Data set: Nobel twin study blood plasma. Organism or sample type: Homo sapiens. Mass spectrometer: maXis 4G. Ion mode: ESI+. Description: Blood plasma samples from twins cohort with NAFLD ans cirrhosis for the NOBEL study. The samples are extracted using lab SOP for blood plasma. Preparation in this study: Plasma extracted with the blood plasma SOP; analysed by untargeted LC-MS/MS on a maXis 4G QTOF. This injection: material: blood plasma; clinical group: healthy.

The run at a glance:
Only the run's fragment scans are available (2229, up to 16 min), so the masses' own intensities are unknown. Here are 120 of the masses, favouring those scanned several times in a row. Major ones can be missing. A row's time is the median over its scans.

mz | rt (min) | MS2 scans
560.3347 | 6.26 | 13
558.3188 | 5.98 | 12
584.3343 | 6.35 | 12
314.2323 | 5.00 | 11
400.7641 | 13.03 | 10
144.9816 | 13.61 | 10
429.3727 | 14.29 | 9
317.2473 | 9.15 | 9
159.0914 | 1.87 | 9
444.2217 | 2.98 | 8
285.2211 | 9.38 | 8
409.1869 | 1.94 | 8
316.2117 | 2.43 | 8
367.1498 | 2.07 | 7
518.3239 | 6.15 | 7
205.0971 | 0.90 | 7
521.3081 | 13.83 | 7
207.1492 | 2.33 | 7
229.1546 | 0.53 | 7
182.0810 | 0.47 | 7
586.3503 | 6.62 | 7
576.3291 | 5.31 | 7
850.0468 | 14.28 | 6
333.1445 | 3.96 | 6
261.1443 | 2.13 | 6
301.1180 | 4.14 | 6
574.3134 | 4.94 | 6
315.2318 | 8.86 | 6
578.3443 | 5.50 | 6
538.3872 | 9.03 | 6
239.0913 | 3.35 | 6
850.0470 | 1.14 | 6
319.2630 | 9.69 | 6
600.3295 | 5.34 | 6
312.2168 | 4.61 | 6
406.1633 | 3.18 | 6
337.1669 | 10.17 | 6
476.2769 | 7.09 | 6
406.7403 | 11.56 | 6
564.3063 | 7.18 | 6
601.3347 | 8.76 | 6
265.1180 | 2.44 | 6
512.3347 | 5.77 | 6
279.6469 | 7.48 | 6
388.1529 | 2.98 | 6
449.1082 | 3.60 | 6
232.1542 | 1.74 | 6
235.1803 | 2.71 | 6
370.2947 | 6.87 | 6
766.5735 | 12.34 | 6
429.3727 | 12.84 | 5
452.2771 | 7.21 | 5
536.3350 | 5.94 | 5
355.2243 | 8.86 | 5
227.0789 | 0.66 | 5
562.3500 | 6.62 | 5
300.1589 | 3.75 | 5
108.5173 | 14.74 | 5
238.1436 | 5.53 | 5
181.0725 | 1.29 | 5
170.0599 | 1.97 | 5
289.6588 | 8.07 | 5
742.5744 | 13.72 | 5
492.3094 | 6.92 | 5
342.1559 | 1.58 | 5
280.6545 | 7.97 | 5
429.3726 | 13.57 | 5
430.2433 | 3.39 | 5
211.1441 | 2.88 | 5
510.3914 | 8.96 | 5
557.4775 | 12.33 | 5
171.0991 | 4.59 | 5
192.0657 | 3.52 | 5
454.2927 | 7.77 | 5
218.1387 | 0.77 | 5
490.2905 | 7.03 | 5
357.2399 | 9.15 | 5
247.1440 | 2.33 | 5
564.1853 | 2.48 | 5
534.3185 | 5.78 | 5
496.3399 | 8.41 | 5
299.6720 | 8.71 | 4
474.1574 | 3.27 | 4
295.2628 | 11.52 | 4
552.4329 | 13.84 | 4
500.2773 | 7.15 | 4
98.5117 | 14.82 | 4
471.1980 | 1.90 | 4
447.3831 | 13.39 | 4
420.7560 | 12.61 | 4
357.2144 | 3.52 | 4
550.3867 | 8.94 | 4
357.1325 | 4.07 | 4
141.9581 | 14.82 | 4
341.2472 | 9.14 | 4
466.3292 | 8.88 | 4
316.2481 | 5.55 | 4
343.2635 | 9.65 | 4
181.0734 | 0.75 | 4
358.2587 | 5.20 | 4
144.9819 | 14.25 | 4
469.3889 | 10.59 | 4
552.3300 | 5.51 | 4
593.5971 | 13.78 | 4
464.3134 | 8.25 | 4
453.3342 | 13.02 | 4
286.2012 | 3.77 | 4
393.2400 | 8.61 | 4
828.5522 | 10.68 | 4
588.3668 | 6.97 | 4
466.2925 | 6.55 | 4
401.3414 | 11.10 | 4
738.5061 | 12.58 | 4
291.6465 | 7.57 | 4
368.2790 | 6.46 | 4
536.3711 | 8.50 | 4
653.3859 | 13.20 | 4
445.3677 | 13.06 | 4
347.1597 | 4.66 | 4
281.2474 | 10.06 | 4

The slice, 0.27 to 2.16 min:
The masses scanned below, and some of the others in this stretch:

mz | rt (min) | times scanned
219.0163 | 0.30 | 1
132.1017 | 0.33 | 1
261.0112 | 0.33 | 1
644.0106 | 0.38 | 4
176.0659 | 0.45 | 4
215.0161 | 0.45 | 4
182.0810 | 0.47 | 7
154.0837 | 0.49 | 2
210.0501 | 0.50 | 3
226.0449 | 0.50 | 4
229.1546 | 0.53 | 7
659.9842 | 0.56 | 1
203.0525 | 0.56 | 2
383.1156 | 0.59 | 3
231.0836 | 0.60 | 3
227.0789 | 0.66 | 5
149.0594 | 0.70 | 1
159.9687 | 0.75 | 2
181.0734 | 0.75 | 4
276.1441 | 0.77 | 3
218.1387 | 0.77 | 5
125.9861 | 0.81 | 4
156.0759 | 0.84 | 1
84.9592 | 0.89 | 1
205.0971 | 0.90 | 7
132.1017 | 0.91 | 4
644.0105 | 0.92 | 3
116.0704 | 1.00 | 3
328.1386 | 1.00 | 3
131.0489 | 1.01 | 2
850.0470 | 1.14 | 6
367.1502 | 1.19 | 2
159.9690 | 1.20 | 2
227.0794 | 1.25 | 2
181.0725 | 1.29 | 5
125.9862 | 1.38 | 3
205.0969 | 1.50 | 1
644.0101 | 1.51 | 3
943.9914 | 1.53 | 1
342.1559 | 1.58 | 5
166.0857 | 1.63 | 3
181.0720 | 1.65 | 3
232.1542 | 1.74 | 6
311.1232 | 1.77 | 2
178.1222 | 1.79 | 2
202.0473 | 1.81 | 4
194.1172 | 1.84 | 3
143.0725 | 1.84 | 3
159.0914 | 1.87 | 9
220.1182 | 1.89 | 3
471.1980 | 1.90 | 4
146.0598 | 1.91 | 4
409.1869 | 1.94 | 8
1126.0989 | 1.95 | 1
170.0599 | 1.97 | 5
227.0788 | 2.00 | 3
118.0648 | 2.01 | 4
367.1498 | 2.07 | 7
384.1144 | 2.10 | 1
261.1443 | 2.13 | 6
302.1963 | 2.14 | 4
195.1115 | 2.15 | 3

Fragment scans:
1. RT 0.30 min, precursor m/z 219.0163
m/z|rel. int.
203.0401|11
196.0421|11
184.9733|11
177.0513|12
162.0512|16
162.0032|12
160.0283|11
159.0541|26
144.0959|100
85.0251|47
Formula: undetermined. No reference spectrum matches.

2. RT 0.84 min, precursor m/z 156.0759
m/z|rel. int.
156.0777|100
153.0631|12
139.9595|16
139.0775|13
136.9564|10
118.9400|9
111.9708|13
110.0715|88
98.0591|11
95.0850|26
Neutral losses: CH2O2 to 110.0715. Fragments with one fitting formula: 110.0715 C5H8N3+, 95.0850 C7H11+. Often a marker: 110.0715 (histidine immonium); isomers are possible. Formula: undetermined. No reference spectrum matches.

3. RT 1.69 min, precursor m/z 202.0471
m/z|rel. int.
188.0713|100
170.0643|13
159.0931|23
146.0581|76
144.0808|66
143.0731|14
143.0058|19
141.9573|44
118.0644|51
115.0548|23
Tentative composition C9H9NNaO3+. Another ion of the same compound would help confirm this. Much of the strong signal is not assigned to this ion.

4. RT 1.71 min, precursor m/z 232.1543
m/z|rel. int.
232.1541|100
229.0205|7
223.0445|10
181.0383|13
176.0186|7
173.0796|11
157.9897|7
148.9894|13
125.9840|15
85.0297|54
Tentative composition C11H22NO4+.

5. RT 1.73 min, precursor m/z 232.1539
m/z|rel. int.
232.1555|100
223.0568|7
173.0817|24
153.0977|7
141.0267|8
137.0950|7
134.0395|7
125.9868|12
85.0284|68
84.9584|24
Fragments with one fitting formula: 173.0817 C9H9N4+, 85.0284 C4H5O2+. Formula: undetermined. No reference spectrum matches.

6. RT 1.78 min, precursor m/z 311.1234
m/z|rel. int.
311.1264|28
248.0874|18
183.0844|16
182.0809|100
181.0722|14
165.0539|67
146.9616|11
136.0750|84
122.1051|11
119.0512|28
[M+H]+ of C14H18N2O6; probably Glutamyltyrosine, NC(CCC(=O)NC(Cc1ccc(O)cc1)C(=O)O)C(=O)O or a near isomer.
Assigned peaks:
311.1264: C14H19N2O6+ precursor
182.0809: C9H12NO3+
181.0722: C9H11NO3+•
165.0539: C9H9O3+
136.0750: C8H10NO+
Ranked candidates for C14H18N2O6 [M+H]+:
Glutamyltyrosine, NC(CCC(=O)NC(Cc1ccc(O)cc1)C(=O)O)C(=O)O 45%
alpha-Glutamyl-Tyrosine, NC(CCC(=O)O)C(=O)NC(Cc1ccc(O)cc1)C(=O)O 13%
not listed 42%

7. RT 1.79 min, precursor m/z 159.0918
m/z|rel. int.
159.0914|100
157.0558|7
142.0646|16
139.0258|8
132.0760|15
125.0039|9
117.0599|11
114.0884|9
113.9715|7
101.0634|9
The ion is C10H11N2+. A better scan would help confirm this.

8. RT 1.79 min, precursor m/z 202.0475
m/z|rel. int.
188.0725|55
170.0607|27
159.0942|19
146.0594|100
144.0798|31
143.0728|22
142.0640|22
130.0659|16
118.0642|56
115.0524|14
Tentative composition C9H9NNaO3+. Another ion of the same compound would help confirm this.

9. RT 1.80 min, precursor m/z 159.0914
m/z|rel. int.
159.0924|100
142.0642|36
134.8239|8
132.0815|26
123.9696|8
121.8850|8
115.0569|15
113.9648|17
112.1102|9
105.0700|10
Ion C10H11N2+, likely [M+H]+ of C10H10N2; structure open.

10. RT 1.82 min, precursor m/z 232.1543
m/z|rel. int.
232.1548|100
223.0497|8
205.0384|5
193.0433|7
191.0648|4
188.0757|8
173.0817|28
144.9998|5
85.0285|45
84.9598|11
The ion is C11H22NO4+.

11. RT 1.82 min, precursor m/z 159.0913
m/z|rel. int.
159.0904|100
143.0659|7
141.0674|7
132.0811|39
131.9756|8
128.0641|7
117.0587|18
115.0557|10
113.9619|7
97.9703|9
The ion is C10H11N2+. A better scan would help confirm this.

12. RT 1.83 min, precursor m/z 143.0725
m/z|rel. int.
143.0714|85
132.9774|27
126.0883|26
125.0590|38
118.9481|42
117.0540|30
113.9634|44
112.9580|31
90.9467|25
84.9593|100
Formula: undetermined. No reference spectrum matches.

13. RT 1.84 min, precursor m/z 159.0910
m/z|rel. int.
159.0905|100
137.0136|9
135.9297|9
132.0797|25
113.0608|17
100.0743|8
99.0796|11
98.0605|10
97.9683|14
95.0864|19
Tentative composition C10H11N2+. A better scan would help confirm this.

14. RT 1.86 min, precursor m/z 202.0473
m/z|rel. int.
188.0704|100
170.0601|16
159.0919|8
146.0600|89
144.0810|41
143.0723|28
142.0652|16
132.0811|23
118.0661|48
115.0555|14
Tentative composition C9H9NNaO3+. Another ion of the same compound would help confirm this. Much of the strong signal is not assigned to this ion.

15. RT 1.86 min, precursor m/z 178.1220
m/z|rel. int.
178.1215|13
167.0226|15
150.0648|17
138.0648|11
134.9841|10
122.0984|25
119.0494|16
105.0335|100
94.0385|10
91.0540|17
Tentative composition C11H16NO+. A better scan would help confirm this.
Assigned peaks:
178.1215: C11H16NO+ precursor
119.0494: C8H7O+ (loss of C3H9N)
105.0335: C7H5O+ (loss of C4H11N)
91.0540: C7H7+ (loss of C4H9NO)

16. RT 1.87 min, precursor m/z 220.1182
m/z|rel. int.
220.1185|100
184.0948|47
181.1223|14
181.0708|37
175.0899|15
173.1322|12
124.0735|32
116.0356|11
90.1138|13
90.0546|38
Tentative composition C9H18NO5+.

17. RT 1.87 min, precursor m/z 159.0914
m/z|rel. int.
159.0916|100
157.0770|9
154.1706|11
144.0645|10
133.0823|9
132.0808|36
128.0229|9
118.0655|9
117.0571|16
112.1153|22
Ion C10H11N2+, likely [M+H]+ of C10H10N2; structure open.

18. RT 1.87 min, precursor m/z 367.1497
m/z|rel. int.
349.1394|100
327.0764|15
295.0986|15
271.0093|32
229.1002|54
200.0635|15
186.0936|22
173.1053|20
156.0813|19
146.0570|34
The ion is C17H23N2O7+. A better scan would help confirm this.

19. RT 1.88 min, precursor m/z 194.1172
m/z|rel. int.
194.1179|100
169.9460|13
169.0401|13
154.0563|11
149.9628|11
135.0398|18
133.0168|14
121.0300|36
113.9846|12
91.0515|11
The ion is C11H16NO2+. A better scan would help confirm this. Much of the strong signal is not assigned to this ion.

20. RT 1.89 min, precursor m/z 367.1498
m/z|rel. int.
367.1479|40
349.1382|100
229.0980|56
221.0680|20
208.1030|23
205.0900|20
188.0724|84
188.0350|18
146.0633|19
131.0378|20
Tentative composition C20H24NaO5+. A better scan would help confirm this. Much of the strong signal is not assigned to this ion.

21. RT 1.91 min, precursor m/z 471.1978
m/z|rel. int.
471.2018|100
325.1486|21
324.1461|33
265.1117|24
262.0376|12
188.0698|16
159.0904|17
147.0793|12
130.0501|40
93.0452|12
Formula: undetermined. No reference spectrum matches.

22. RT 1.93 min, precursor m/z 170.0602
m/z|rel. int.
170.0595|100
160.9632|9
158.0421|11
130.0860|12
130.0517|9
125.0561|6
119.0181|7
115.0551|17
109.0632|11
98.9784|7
The ion is C11H8NO+. A better scan would help confirm this.

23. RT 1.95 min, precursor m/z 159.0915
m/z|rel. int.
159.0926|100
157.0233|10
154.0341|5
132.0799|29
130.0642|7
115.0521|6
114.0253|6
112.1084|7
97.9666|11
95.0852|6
Ion C10H11N2+, likely [M+H]+ of C10H10N2; structure open.

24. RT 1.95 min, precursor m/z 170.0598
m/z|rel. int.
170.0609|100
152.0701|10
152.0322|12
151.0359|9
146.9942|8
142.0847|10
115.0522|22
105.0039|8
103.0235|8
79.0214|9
The ion is C11H8NO+. A better scan would help confirm this.

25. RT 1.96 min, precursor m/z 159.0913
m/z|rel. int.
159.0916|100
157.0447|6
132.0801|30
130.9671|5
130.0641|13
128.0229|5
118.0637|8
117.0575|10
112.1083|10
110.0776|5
Ion C10H11N2+, likely [M+H]+ of C10H10N2; structure open.

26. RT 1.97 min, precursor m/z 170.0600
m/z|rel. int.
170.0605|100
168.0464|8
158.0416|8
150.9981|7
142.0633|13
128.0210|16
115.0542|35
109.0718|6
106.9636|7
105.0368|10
The ion is C11H8NO+.

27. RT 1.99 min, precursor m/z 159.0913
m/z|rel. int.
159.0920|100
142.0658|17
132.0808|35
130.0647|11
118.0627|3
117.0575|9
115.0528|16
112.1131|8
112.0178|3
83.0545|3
Ion C10H11N2+, likely [M+H]+ of C10H10N2; structure open. A better scan would help confirm this.
Assigned peaks:
159.0920: C10H11N2+ precursor
132.0808: C9H10N+ (loss of HCN)
130.0647: C9H8N+ (loss of CH3N)
117.0575: C8H7N+•
Ranked candidates for C10H10N2 [M+H]+:
1,2,3,4-tetrahydropyrrolo[2,3-b]indole, c1ccc2c3c([nH]c2c1)NCC3 34%
3-(aziridin-2-yl)-1H-indole, c1ccc2c(C3CN3)c[nH]c2c1 5%
2-(1H-indol-3-yl)ethanimine, N=CCc1c[nH]c2ccccc12 3%
not listed 58%

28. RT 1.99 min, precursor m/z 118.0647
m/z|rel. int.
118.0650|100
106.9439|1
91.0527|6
The ion is C8H8N+. A better scan would help confirm this.

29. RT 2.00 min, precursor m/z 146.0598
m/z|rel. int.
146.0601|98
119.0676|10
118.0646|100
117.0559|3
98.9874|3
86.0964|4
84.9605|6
The ion is C9H8NO+. A better scan would help confirm this.
Assigned peaks:
146.0601: C9H8NO+ precursor
118.0646: C8H8N+ (loss of CO)

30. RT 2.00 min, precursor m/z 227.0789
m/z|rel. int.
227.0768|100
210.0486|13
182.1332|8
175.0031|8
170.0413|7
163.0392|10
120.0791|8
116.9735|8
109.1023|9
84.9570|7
Formula: undetermined. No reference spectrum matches.

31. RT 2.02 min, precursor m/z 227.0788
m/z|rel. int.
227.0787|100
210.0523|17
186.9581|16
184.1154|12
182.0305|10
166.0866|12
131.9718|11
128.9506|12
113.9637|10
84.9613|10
The ion is C11H12N2NaO2+. Another ion of the same compound would help confirm this.

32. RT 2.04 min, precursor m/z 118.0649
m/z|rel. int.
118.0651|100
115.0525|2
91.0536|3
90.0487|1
The ion is C8H8N+. A better scan would help confirm this.
Assigned peaks:
118.0651: C8H8N+ precursor
91.0536: C7H7+ (loss of HCN)

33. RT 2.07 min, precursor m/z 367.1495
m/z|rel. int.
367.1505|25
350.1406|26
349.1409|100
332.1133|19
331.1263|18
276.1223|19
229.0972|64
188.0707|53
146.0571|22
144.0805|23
The ion is C17H23N2O7+.
Assigned peaks:
367.1505: C17H23N2O7+ precursor
276.1223: C15H18NO4+ (loss of C2H5NO3)
229.0972: C13H13N2O2+
188.0707: C11H10NO2+
144.0805: C10H10N+

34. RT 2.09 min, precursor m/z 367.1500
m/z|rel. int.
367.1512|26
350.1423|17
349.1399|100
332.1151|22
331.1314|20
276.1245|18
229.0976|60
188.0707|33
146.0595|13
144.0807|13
The ion is C17H23N2O7+.

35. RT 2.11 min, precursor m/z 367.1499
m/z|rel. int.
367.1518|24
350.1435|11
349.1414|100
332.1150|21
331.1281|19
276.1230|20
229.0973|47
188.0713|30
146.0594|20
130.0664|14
The ion is C17H23N2O7+.

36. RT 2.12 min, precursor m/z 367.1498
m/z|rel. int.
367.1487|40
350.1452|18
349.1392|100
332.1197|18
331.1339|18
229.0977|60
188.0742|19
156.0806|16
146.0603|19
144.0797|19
Tentative composition C17H23N2O7+.
Assigned peaks:
349.1392: C17H21N2O6+ (loss of H2O)
156.0806: C11H10N+
146.0603: C9H8NO+
144.0797: C10H10N+

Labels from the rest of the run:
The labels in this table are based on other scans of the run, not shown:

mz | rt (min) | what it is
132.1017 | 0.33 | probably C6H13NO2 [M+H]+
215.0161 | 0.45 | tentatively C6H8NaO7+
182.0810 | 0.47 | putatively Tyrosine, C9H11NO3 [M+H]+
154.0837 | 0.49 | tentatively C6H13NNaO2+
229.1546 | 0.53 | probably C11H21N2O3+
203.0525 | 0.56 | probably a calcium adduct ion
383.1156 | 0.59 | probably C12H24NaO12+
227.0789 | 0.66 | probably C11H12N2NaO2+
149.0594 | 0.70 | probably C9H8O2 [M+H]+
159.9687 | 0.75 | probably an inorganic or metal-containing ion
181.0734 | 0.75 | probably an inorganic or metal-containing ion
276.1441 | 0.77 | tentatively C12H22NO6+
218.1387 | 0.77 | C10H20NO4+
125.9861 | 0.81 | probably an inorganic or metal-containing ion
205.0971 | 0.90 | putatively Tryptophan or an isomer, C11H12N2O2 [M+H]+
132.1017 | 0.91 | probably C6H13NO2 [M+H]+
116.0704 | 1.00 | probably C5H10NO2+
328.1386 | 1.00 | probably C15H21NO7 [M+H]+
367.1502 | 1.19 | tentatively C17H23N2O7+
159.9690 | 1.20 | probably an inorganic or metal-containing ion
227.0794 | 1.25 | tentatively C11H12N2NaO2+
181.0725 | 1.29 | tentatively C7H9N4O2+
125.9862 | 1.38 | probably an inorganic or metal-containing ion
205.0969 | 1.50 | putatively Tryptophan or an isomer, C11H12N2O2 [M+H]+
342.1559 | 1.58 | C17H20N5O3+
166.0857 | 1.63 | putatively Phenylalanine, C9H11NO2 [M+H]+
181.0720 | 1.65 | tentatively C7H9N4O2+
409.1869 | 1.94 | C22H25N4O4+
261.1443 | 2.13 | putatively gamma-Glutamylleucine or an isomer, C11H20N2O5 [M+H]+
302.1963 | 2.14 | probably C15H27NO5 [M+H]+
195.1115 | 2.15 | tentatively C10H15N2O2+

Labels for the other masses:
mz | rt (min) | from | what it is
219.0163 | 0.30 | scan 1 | unlabelled
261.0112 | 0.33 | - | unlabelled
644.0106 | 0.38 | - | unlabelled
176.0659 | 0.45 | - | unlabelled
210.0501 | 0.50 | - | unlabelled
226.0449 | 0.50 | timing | probably [M+2Na-H]+ of the molecule that gives 182.0810 (putatively Tyrosine)
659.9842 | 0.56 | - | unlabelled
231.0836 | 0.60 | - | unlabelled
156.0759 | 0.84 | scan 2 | unlabelled
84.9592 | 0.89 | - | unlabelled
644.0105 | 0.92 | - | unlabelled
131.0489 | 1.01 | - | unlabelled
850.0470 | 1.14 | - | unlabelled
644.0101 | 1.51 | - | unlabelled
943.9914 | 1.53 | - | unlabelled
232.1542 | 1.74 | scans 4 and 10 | tentatively C11H22NO4+
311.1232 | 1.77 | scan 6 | likely Glutamyltyrosine or an isomer, C14H18N2O6 [M+H]+
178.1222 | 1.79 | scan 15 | tentatively C11H16NO+
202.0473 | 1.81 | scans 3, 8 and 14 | tentatively C9H9NNaO3+ (the spectrum may be mixed)
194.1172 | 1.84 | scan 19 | probably C11H16NO2+ (the spectrum may be mixed)
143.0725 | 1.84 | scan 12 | unlabelled
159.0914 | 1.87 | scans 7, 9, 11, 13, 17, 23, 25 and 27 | probably C10H10N2 [M+H]+
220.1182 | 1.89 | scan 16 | tentatively C9H18NO5+
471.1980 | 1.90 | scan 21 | unlabelled
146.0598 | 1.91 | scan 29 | probably C9H8NO+
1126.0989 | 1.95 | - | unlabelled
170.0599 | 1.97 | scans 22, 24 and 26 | probably C11H8NO+
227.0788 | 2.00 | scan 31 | probably C11H12N2NaO2+
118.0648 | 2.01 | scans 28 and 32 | probably C8H8N+
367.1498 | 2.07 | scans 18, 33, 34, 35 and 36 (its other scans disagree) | probably C17H23N2O7+
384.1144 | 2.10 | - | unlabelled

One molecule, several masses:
- At 0.47 min, 2 masses probably come from one molecule, putatively Tyrosine (C9H11NO3): 182.0810 [M+H]+ and 226.0449 [M+2Na-H]+.